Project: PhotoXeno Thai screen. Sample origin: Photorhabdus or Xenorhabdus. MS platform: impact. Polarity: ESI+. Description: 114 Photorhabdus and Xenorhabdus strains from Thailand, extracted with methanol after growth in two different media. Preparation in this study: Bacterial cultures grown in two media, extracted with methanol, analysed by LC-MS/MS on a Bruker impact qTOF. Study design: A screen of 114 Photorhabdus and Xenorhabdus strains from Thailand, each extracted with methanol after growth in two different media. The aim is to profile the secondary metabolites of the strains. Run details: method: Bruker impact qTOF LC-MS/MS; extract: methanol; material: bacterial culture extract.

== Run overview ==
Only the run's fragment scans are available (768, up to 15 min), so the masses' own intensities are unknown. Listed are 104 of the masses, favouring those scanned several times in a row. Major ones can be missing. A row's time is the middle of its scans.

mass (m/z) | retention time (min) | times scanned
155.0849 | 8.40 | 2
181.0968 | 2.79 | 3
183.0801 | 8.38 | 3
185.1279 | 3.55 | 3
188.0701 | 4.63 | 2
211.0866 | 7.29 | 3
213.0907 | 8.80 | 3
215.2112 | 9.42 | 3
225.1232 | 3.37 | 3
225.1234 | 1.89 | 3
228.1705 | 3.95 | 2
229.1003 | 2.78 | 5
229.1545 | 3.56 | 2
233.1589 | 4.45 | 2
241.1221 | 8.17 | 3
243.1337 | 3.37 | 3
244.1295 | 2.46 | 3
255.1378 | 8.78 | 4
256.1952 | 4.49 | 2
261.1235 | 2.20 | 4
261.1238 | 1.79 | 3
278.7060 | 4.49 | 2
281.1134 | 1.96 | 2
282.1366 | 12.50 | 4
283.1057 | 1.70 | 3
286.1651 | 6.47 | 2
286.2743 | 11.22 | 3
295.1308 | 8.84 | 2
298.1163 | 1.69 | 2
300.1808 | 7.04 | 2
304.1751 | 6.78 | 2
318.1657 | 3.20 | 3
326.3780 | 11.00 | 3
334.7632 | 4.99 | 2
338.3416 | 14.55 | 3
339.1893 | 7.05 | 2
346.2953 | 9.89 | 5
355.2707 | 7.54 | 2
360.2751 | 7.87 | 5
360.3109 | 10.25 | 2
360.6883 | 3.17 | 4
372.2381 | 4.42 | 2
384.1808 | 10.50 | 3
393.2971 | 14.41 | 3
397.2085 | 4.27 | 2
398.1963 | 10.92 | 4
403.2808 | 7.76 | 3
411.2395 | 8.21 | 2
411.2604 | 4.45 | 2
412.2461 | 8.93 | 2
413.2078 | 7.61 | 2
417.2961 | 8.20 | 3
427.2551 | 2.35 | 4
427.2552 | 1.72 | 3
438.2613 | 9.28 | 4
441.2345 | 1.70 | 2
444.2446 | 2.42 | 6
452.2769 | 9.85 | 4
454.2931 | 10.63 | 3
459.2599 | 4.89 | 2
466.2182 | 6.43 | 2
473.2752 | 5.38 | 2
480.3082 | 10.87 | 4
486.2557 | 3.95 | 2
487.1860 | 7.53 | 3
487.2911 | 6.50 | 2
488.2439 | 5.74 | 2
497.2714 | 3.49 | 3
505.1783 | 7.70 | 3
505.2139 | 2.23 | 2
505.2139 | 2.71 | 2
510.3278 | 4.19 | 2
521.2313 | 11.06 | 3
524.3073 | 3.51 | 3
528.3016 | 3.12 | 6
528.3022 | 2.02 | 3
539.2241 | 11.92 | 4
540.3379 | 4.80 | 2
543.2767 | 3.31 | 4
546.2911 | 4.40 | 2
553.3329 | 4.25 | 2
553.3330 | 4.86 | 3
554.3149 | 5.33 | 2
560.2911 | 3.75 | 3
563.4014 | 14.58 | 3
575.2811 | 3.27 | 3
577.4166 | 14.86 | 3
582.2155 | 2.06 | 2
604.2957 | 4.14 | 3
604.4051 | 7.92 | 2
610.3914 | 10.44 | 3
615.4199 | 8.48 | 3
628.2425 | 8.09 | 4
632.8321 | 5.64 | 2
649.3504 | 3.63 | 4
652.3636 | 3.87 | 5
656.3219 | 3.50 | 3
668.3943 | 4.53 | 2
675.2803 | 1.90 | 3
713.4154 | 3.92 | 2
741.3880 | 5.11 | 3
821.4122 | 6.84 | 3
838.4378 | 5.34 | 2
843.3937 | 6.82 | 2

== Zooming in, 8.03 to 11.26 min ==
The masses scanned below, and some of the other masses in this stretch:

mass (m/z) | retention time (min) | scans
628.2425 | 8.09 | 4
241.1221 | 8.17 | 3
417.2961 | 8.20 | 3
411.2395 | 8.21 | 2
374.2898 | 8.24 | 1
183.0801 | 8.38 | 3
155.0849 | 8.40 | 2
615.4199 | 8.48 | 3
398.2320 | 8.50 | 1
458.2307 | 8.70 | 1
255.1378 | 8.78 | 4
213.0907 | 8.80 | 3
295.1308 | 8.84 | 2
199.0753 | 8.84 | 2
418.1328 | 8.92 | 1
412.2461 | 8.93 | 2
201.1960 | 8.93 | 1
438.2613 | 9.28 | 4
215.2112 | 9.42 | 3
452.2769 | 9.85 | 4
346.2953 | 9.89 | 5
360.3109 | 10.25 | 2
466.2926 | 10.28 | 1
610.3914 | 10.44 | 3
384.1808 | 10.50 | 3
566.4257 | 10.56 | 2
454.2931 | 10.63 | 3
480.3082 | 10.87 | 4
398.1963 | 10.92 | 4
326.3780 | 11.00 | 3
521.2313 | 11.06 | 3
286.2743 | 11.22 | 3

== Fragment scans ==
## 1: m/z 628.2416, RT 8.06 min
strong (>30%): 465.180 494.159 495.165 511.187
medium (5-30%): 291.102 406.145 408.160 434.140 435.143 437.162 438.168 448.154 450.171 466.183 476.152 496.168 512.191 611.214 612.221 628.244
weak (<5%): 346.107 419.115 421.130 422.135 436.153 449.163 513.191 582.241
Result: Losses from the precursor: NH3 to 611.214. Tentative formulas, best first: C25H42NO17+ 0.48; C31H38N3O11+ 0.10. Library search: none.

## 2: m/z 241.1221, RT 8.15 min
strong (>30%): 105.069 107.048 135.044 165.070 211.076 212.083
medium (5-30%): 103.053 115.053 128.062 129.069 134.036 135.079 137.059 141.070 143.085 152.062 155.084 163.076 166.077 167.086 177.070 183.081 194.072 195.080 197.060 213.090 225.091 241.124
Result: Tentative composition C16H17O2+. Possibly formed in the source.
Peaks:
  103.053 C8H7+ (C8H10O2 lost)
  105.069 C8H9+ (C8H8O2 lost)
  107.048 C7H7O+ (C9H10O lost)
  115.053 C9H7+ (C7H10O2 lost)
  129.069 C10H9+ (C6H8O2 lost)
  135.044 C8H7O2+ (C8H10 lost)
  135.079 C9H11O+ (C7H6O lost)
  137.059 C8H9O2+ (C8H8 lost)
  141.070 C11H9+ (C5H8O2 lost)
  143.085 C11H11+ (C5H6O2 lost)
  155.084 C12H11+ (C4H6O2 lost)
  163.076 C10H11O2+ (C6H6 lost)
  165.070 C13H9+ (C3H8O2 lost)
  167.086 C13H11+ (C3H6O2 lost)
  177.070 C14H9+
  183.081 C13H11O+ (C3H6O lost)
  195.080 C14H11O+ (C2H6O lost)
  197.060 C13H9O2+ (C3H8 lost)
  211.076 C14H11O2+ (C2H6 lost)
  213.090 C14H13O2+ (C2H4 lost)
  225.091 C15H13O2+ (CH4 lost)
  241.124 C16H17O2+ (precursor)

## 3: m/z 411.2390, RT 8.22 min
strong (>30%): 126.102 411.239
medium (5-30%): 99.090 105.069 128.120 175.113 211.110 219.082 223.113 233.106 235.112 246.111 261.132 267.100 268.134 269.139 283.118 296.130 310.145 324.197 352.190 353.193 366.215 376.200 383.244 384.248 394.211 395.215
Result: Losses from the precursor: NH3 to 394.211, CO to 383.244. Small ions: 99.090 C5H11N2+. Tentative formulas, best first: C23H31N4O3+ 0.21. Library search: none.

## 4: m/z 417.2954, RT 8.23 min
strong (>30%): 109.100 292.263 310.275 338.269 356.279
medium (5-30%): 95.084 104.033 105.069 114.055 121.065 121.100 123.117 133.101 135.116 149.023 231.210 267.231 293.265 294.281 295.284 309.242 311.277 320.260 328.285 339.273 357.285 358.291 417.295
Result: Ion C21H41N2O6+, likely [M+H]+ of C21H40N2O6; structure open.
Peaks:
  95.084 C7H11+
  104.033 C3H6NO3+
  105.069 C8H9+
  109.100 C8H13+
  114.055 C5H8NO2+
  121.065 C8H9O+
  121.100 C9H13+
  123.117 C9H15+
  133.101 C10H13+
  135.116 C10H15+
  149.023 C8H5O3+
  267.231 C17H31O2+ (C4H10N2O4 lost)
  292.263 C19H34NO+ (C2H7NO5 lost)
  294.281 C19H36NO+ (C2H5NO5 lost)
  309.242 C19H33O3+ (C2H8N2O3 lost)
  310.275 C19H36NO2+ (C2H5NO4 lost)
  320.260 C20H34NO2+
  328.285 C19H38NO3+ (C2H3NO3 lost)
  338.269 C20H36NO3+ (CH5NO3 lost)
  356.279 C20H38NO4+ (CH3NO2 lost)
  358.291 C20H40NO4+ (CHNO2 lost)
  417.295 C21H41N2O6+ (precursor)

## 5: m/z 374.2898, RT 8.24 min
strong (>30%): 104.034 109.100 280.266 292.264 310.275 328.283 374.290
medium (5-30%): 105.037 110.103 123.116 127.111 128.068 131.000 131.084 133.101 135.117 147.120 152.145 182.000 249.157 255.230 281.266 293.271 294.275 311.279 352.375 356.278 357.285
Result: Tentative composition C20H40NO5+.
Peaks:
  104.034 C3H6NO3+
  109.100 C8H13+
  123.116 C9H15+
  127.111 C8H15O+
  128.068 C6H10NO2+
  131.084 C10H11+
  133.101 C10H13+
  135.117 C10H15+
  255.230 C16H31O2+ (C4H9NO3 lost)
  292.264 C19H34NO+
  310.275 C19H36NO2+ (CH2O2 + H2O lost)
  328.283 C19H38NO3+ (CH2O2 lost)
  356.278 C20H38NO4+ (H2O lost)
  374.290 C20H40NO5+ (precursor)

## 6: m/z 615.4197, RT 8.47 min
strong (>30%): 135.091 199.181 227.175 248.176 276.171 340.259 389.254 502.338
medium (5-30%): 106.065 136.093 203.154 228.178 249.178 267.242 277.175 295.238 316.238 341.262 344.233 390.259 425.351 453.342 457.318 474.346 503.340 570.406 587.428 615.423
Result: Likely GameXPeptide F, CC(C)CC1NC(=O)C(Cc2ccc(N)cc2)NC(=O)C(CC(C)C)NC(=O)C(CC(C)C)NC(=O)C(CC(C)C)NC1=O or a close isomer (C33H54N6O5, [M+H]+). Likely class: Carboxylic acids and derivatives.
Peaks:
  106.065 C7H8N+
  135.091 C8H11N2+
  199.181 C11H23N2O+
  203.154 C13H19N2+
  227.175 C12H23N2O2+
  248.176 C14H22N3O+
  267.242 C16H31N2O+
  316.238 C19H30N3O+
  344.233 C20H30N3O2+
  389.254 C21H33N4O3+
  587.428 C32H55N6O4+ (CO lost)
  615.423 C33H55N6O5+ (precursor)

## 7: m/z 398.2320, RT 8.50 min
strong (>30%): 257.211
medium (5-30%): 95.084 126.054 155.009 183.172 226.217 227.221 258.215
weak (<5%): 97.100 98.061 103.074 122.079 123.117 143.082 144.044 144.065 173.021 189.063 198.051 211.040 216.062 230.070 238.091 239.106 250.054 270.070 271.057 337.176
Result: Probably LPE 12:0, C17H36NO7P, as [M+H]+. A better scan would help confirm this.
Peaks:
  95.084 C7H11+
  97.100 C7H13+
  126.054 C6H8NO2+
  144.065 C6H10NO3+
  155.009 C3H8O5P+
  183.172 C12H23O+
  226.217 C14H28NO+ (C3H9O6P lost)
  257.211 C15H29O3+ (C2H8NO4P lost)
  337.176 C15H30O6P+ (C2H7NO lost)

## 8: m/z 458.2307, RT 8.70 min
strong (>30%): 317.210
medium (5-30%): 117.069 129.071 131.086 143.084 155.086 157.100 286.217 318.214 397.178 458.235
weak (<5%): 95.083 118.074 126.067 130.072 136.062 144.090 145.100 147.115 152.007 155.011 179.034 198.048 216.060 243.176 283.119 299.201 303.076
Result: Tentative composition C22H37NO7P+.
Peaks:
  117.069 C9H9+
  129.071 C10H9+
  131.086 C10H11+
  143.084 C11H11+
  145.100 C11H13+
  155.086 C12H11+
  157.100 C12H13+
  179.034 C9H7O4+
  286.217 C19H28NO+ (C3H9O6P lost)
  317.210 C20H29O3+ (C2H8NO4P lost)
  397.178 C20H30O6P+ (C2H7NO lost)
Structure candidates for C22H36NO7P [M+H]+, most likely first:
  14% NCCOP(=O)(O)OCC(O)COC(=O)CCCCCCCC=CCc1ccccc1 (in silico)
  86% other

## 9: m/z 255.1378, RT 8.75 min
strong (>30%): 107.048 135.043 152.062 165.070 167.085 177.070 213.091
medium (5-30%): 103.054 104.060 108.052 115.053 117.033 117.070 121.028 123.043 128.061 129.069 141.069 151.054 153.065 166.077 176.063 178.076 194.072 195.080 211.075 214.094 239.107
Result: Reads as calcium adduct ion (CaC14H24Na+).

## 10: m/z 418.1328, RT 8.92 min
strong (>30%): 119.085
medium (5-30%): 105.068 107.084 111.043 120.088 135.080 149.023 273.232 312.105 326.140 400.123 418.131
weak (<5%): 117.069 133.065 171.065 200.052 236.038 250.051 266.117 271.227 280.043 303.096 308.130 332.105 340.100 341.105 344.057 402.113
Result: Tentative formulas, best first: C21H25ClN3O2S+ 0.11. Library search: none.

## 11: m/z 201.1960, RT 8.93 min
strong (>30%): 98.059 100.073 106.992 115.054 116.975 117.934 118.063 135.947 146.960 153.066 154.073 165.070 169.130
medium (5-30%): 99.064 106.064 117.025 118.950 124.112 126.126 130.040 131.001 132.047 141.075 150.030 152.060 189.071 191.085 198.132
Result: Small ions: 126.126 C8H16N+. No confident formula. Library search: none.

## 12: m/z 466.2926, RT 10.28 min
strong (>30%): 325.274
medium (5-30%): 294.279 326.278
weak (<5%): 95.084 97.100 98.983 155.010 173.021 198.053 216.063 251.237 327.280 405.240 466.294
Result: A weak lead: LPE 17:1, C22H44NO7P, [M+H]+.
Peaks:
  294.279 C19H36NO+ (C3H9O6P lost)
  325.274 C20H37O3+ (C2H8NO4P lost)
  466.294 C22H45NO7P+ (precursor)

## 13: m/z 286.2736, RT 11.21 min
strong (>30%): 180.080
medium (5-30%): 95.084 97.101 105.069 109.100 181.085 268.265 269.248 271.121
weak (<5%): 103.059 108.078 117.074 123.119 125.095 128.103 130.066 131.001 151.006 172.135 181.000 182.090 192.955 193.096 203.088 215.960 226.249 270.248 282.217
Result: Tentative composition C17H36NO2+. Much of the strong signal is not assigned to this ion.

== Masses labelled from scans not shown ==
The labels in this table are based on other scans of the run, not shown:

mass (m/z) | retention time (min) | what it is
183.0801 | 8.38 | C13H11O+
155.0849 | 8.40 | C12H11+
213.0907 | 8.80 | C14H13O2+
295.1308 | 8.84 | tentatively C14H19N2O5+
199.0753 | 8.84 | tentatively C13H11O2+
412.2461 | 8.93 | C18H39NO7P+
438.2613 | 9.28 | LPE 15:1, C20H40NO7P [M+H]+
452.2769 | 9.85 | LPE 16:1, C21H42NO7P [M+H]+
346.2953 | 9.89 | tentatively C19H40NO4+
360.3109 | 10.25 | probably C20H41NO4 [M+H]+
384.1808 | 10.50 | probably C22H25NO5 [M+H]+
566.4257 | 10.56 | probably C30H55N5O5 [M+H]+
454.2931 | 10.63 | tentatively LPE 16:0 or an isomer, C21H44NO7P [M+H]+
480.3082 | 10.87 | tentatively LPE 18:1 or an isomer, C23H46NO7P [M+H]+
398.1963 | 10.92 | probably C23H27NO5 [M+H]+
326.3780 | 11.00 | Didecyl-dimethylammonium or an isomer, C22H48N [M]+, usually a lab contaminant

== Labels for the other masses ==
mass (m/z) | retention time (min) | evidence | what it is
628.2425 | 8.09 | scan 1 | unassigned
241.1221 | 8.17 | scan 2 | tentatively C16H17O2+
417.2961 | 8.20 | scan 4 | probably C21H40N2O6 [M+H]+
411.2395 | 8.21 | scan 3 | unassigned
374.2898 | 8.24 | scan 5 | tentatively C20H40NO5+
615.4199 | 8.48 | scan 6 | likely GameXPeptide F or an isomer, C33H54N6O5 [M+H]+
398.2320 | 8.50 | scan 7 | likely LPE 12:0, C17H36NO7P [M+H]+, often an added standard
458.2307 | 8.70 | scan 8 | tentatively C22H37NO7P+
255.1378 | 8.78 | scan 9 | probably a calcium adduct ion
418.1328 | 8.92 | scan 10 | unassigned
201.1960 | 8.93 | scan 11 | unassigned
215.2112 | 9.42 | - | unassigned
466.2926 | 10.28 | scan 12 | tentatively LPE 17:1, C22H44NO7P [M+H]+
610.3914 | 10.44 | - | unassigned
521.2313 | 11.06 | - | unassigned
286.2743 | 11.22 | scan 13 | tentatively C17H36NO2+ (the spectrum may be mixed)